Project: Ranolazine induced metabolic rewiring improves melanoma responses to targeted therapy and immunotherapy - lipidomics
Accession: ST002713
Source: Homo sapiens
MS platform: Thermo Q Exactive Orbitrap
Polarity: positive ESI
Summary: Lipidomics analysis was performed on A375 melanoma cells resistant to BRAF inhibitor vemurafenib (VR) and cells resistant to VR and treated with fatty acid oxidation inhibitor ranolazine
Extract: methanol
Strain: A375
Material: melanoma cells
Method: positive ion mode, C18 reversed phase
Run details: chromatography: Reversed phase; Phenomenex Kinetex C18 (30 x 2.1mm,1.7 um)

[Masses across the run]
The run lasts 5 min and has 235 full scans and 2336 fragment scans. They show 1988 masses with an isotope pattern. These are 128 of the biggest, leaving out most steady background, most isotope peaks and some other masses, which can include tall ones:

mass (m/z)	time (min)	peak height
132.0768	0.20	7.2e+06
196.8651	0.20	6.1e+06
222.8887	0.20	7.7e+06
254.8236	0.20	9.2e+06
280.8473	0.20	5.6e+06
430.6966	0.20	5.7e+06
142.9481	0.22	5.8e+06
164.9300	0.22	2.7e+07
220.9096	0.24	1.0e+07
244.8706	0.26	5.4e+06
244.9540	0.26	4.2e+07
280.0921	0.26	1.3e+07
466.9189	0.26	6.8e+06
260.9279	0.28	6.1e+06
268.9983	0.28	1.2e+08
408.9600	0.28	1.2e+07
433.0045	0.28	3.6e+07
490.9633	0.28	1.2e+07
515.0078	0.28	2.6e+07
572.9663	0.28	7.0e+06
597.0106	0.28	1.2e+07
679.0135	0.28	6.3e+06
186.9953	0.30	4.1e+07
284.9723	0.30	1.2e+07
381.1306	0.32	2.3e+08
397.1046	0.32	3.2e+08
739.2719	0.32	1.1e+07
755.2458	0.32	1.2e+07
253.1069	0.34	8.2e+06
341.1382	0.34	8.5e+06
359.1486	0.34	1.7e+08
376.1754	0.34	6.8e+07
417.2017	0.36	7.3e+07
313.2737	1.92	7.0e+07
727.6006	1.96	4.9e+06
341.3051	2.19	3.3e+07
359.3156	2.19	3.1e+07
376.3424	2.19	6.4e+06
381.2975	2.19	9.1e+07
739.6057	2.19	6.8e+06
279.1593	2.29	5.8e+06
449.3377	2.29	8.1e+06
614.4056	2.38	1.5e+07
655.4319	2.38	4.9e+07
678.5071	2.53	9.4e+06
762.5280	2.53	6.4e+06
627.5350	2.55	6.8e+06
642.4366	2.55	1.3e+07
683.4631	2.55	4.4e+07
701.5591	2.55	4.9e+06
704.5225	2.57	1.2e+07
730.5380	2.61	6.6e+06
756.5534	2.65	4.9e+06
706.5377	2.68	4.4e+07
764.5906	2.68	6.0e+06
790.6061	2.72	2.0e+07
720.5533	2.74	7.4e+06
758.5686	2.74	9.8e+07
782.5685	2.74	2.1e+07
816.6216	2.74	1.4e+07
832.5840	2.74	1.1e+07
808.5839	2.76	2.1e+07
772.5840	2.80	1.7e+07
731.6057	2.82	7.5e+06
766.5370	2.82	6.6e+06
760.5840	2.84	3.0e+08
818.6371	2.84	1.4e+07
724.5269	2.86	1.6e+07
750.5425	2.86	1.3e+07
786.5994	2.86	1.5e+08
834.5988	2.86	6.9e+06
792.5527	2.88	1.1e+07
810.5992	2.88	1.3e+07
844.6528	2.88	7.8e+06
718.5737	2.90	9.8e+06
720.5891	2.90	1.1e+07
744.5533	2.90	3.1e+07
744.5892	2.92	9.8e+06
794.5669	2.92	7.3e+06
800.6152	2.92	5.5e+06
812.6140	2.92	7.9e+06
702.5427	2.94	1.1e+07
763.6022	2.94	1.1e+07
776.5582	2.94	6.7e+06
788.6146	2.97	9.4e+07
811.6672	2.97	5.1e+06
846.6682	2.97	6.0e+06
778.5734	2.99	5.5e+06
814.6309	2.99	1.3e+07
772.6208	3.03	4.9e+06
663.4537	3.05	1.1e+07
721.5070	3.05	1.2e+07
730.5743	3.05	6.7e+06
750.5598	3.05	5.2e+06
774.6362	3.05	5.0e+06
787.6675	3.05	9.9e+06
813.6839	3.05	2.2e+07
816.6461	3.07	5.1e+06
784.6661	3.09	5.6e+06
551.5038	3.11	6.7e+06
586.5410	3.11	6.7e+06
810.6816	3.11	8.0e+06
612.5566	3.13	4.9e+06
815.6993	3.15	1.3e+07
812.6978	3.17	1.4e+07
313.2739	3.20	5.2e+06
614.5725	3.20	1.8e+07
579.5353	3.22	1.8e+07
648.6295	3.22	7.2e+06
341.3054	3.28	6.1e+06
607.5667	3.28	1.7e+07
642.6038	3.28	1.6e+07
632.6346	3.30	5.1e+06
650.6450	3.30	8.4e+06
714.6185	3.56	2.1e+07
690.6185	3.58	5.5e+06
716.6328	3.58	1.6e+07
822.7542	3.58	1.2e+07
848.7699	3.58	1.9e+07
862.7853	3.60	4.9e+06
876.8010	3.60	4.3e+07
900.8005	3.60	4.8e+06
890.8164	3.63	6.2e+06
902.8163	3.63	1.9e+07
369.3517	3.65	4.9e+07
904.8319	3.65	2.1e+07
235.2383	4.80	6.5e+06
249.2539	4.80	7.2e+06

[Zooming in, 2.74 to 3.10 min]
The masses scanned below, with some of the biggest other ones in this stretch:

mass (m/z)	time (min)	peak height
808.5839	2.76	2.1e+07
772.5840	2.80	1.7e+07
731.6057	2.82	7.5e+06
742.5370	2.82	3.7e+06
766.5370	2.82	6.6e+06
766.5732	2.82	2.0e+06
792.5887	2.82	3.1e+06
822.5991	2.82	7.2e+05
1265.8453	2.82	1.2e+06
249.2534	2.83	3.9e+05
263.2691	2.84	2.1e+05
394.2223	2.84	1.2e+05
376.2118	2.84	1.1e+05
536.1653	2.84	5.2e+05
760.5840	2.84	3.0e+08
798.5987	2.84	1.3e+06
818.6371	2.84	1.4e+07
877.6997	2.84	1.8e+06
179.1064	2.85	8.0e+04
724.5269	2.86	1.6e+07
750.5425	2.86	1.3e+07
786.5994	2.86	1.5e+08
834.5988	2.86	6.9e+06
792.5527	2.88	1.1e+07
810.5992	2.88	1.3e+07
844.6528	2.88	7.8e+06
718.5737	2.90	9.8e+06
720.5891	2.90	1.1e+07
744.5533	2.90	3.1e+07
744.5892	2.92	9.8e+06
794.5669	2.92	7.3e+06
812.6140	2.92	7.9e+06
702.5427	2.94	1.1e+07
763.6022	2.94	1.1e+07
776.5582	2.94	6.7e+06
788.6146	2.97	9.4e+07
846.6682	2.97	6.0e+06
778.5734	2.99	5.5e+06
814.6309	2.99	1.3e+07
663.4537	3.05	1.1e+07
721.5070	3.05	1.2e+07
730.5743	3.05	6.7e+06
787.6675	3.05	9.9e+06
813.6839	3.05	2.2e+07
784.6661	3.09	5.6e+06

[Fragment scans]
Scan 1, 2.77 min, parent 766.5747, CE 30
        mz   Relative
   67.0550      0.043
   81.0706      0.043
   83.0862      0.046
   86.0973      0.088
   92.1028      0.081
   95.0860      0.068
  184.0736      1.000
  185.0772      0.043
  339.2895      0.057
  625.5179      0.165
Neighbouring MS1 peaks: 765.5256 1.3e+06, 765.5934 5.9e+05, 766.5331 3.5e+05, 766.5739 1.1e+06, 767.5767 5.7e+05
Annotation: Fragment formulas: 625.5179 C34H74O7P+, 184.0736 C5H15NO4P+. Level 3: PC O-36:5 | C44H80NO7P | [M+H]+. Only the total of carbons and double bonds is known.

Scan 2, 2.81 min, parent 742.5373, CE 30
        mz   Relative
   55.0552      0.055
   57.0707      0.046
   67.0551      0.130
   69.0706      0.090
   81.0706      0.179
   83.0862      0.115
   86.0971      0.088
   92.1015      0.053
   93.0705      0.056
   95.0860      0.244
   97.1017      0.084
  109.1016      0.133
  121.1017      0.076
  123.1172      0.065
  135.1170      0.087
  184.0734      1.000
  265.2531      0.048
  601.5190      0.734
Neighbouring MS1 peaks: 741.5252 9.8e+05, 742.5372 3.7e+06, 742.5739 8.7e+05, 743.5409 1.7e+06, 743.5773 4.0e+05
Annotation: Peaks explained: 184.0734 C5H15NO4P+, 95.0860 C7H11+, 81.0706 C6H9+. Ion formula C41H77NO8P+; adduct and structure open. Estimated probability 1.00. Class: Glycerophospholipids.

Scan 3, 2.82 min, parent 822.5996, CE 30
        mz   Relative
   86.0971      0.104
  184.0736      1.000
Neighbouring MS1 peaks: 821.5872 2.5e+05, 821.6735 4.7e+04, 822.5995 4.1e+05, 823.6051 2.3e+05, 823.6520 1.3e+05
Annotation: Assigned ions: 184.0736 C5H15NO4P+, 86.0971 C5H12N+. Ion formula C47H85NO8P+; adduct and structure open. Estimated probability 0.99.

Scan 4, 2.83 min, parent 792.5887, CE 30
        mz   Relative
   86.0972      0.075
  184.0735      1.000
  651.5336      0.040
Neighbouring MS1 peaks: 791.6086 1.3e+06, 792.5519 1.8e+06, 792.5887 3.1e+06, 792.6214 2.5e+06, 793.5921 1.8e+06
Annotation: Likely the lipid PC O-38:6 (C46H82NO7P, [M+H]+). Estimated probability 0.89. The spectrum may be mixed.

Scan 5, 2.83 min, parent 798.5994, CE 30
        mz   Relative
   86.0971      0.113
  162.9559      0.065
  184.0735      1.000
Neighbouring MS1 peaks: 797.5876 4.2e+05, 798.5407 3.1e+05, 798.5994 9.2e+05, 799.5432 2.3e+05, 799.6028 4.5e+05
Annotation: Ion formula C45H85NO8P+; adduct and structure open. Estimated probability 1.00. Class: Glycerophospholipids.

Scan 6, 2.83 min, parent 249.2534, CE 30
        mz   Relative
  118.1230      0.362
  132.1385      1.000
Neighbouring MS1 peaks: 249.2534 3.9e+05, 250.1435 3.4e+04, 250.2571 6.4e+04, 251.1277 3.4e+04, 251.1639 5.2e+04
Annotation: Small ions: 132.1385 C7H18NO+, 118.1230 C6H16NO+.

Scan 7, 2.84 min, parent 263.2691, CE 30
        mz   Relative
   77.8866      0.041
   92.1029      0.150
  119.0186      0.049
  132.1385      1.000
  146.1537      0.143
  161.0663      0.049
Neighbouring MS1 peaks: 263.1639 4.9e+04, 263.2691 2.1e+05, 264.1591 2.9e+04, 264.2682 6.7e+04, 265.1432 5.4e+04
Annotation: Tentative composition C14H35N2O2+. Estimated probability 0.83.

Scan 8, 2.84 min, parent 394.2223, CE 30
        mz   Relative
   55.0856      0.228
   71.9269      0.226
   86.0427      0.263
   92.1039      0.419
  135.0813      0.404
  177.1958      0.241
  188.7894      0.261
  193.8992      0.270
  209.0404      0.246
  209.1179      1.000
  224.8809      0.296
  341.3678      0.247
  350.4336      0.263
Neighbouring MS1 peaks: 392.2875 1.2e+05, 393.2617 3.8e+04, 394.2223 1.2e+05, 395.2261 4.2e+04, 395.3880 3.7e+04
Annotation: [M+NH4]+ of C21H28O6, probably Bisphenol A bis(2,3-dihydroxypropyl) ether, CC(C)(c1ccc(OCC(O)CO)cc1)c1ccc(OCC(O)CO)cc1. Much of the strong signal is not assigned to this ion.

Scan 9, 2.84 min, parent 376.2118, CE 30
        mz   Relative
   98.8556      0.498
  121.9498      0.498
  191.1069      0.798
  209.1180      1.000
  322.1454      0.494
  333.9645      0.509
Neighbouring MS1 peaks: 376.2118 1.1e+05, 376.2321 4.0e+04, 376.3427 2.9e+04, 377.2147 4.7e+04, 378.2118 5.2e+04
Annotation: Fragments: 209.1180 C12H17O3+, 191.1069 C12H15O2+. [M+NH4]+ of C21H26O5, probably Bisphenol A (2,3-dihydroxypropyl) glycidyl ether, CC(C)(c1ccc(OCC(O)CO)cc1)c1ccc(OCC2CO2)cc1. Much of the strong signal is not assigned to this ion.

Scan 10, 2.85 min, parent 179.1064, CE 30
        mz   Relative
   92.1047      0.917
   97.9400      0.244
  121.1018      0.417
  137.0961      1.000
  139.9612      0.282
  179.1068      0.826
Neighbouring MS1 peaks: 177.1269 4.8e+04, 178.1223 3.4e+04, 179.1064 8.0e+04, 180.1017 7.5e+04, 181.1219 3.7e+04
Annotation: Fragment formulas: 137.0961 C9H13O+, 121.1018 C9H13+. Likely formula C11H14O2 ([M+H]+, ion C11H15O2+).

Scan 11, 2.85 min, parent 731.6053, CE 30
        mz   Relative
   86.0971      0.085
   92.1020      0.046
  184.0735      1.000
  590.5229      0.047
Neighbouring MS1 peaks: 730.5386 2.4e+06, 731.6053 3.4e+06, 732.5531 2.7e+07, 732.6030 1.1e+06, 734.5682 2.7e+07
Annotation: Fragments: 184.0735 C5H15NO4P+, 86.0971 C5H12N+. Fragments are those of a sphingomyelin. Mass fits SM 36:1;O2, C41H83N2O6P, as [M+H]+. Only the total of carbons and double bonds is known.

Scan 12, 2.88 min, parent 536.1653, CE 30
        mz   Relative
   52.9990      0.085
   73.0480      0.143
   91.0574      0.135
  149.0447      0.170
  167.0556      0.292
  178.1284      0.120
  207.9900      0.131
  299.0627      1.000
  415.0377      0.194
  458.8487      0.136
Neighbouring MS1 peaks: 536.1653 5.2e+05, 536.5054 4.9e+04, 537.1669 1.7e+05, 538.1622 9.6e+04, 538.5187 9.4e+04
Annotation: Reads as siloxane background ion. Estimated probability 0.95.

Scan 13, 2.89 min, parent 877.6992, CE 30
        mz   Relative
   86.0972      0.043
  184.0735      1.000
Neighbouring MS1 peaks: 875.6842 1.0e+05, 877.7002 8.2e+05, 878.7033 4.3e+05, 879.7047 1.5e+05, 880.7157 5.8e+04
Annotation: Tentatively the lipid PS O-42:1 (C48H94NO9P, [M+NH4]+). A better scan would help confirm this. Estimated probability 0.69.

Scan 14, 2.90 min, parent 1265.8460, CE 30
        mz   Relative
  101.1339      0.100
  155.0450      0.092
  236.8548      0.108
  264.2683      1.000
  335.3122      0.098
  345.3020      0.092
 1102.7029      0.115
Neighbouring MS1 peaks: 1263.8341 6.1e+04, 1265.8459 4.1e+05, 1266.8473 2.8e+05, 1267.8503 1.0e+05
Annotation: Tentative composition C65H121N2O21+.

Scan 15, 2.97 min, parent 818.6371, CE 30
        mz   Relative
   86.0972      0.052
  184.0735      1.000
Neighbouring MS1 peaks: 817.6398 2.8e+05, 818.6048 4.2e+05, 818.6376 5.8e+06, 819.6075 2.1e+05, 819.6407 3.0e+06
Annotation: Tentative composition C47H90NNaO6P+. Another ion of the same compound would help confirm this. Estimated probability 0.71.

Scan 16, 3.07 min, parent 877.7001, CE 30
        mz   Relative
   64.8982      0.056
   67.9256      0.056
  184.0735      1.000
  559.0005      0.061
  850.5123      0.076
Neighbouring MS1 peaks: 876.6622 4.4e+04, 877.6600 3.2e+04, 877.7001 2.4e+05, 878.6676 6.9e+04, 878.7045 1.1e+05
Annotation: Likely the lipid PS O-42:1 (C48H94NO9P, [M+NH4]+). Estimated probability 0.79.

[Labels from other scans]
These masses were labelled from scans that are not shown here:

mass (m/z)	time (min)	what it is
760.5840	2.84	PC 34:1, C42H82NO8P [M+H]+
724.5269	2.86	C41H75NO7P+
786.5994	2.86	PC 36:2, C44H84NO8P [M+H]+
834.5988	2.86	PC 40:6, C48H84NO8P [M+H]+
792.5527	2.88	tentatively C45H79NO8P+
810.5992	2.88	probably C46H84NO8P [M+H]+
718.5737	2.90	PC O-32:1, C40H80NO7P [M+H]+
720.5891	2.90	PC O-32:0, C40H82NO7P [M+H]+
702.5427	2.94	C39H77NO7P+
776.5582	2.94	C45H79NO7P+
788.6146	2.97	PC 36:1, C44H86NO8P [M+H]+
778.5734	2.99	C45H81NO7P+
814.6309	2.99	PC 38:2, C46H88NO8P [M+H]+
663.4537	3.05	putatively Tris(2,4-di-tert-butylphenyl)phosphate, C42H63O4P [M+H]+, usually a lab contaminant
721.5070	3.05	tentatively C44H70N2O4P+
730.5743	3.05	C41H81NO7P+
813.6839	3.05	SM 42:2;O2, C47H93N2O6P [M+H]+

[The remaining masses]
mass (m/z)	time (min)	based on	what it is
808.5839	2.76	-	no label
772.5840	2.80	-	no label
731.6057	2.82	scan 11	SM 36:1;O2, C41H83N2O6P [M+H]+
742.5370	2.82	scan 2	C41H77NO8P+
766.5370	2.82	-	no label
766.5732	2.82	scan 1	PC O-36:5, C44H80NO7P [M+H]+
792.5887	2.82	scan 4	likely PC O-38:6, C46H82NO7P [M+H]+ (the spectrum may be mixed)
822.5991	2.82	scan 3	C47H85NO8P+
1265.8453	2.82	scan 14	tentatively C65H121N2O21+
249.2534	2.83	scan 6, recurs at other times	no label (perhaps background, or a peak's tail)
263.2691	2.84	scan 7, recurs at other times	tentatively C14H35N2O2+ (perhaps background, or a peak's tail)
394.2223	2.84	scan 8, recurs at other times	likely Bisphenol A bis(2,3-dihydroxypropyl) ether, C21H28O6 [M+NH4]+ (the spectrum may be mixed), usually a lab contaminant (perhaps background, or a peak's tail)
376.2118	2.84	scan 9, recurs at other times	likely Bisphenol A (2,3-dihydroxypropyl) glycidyl ether, C21H26O5 [M+NH4]+ (the spectrum may be mixed), usually a lab contaminant (perhaps background, or a peak's tail)
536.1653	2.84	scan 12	probably a siloxane background ion
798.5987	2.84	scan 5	C45H85NO8P+
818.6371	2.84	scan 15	tentatively C47H90NNaO6P+
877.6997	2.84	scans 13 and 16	likely PS O-42:1, C48H94NO9P [M+NH4]+
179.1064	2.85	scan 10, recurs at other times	probably C11H14O2 [M+H]+ (perhaps background, or a peak's tail)
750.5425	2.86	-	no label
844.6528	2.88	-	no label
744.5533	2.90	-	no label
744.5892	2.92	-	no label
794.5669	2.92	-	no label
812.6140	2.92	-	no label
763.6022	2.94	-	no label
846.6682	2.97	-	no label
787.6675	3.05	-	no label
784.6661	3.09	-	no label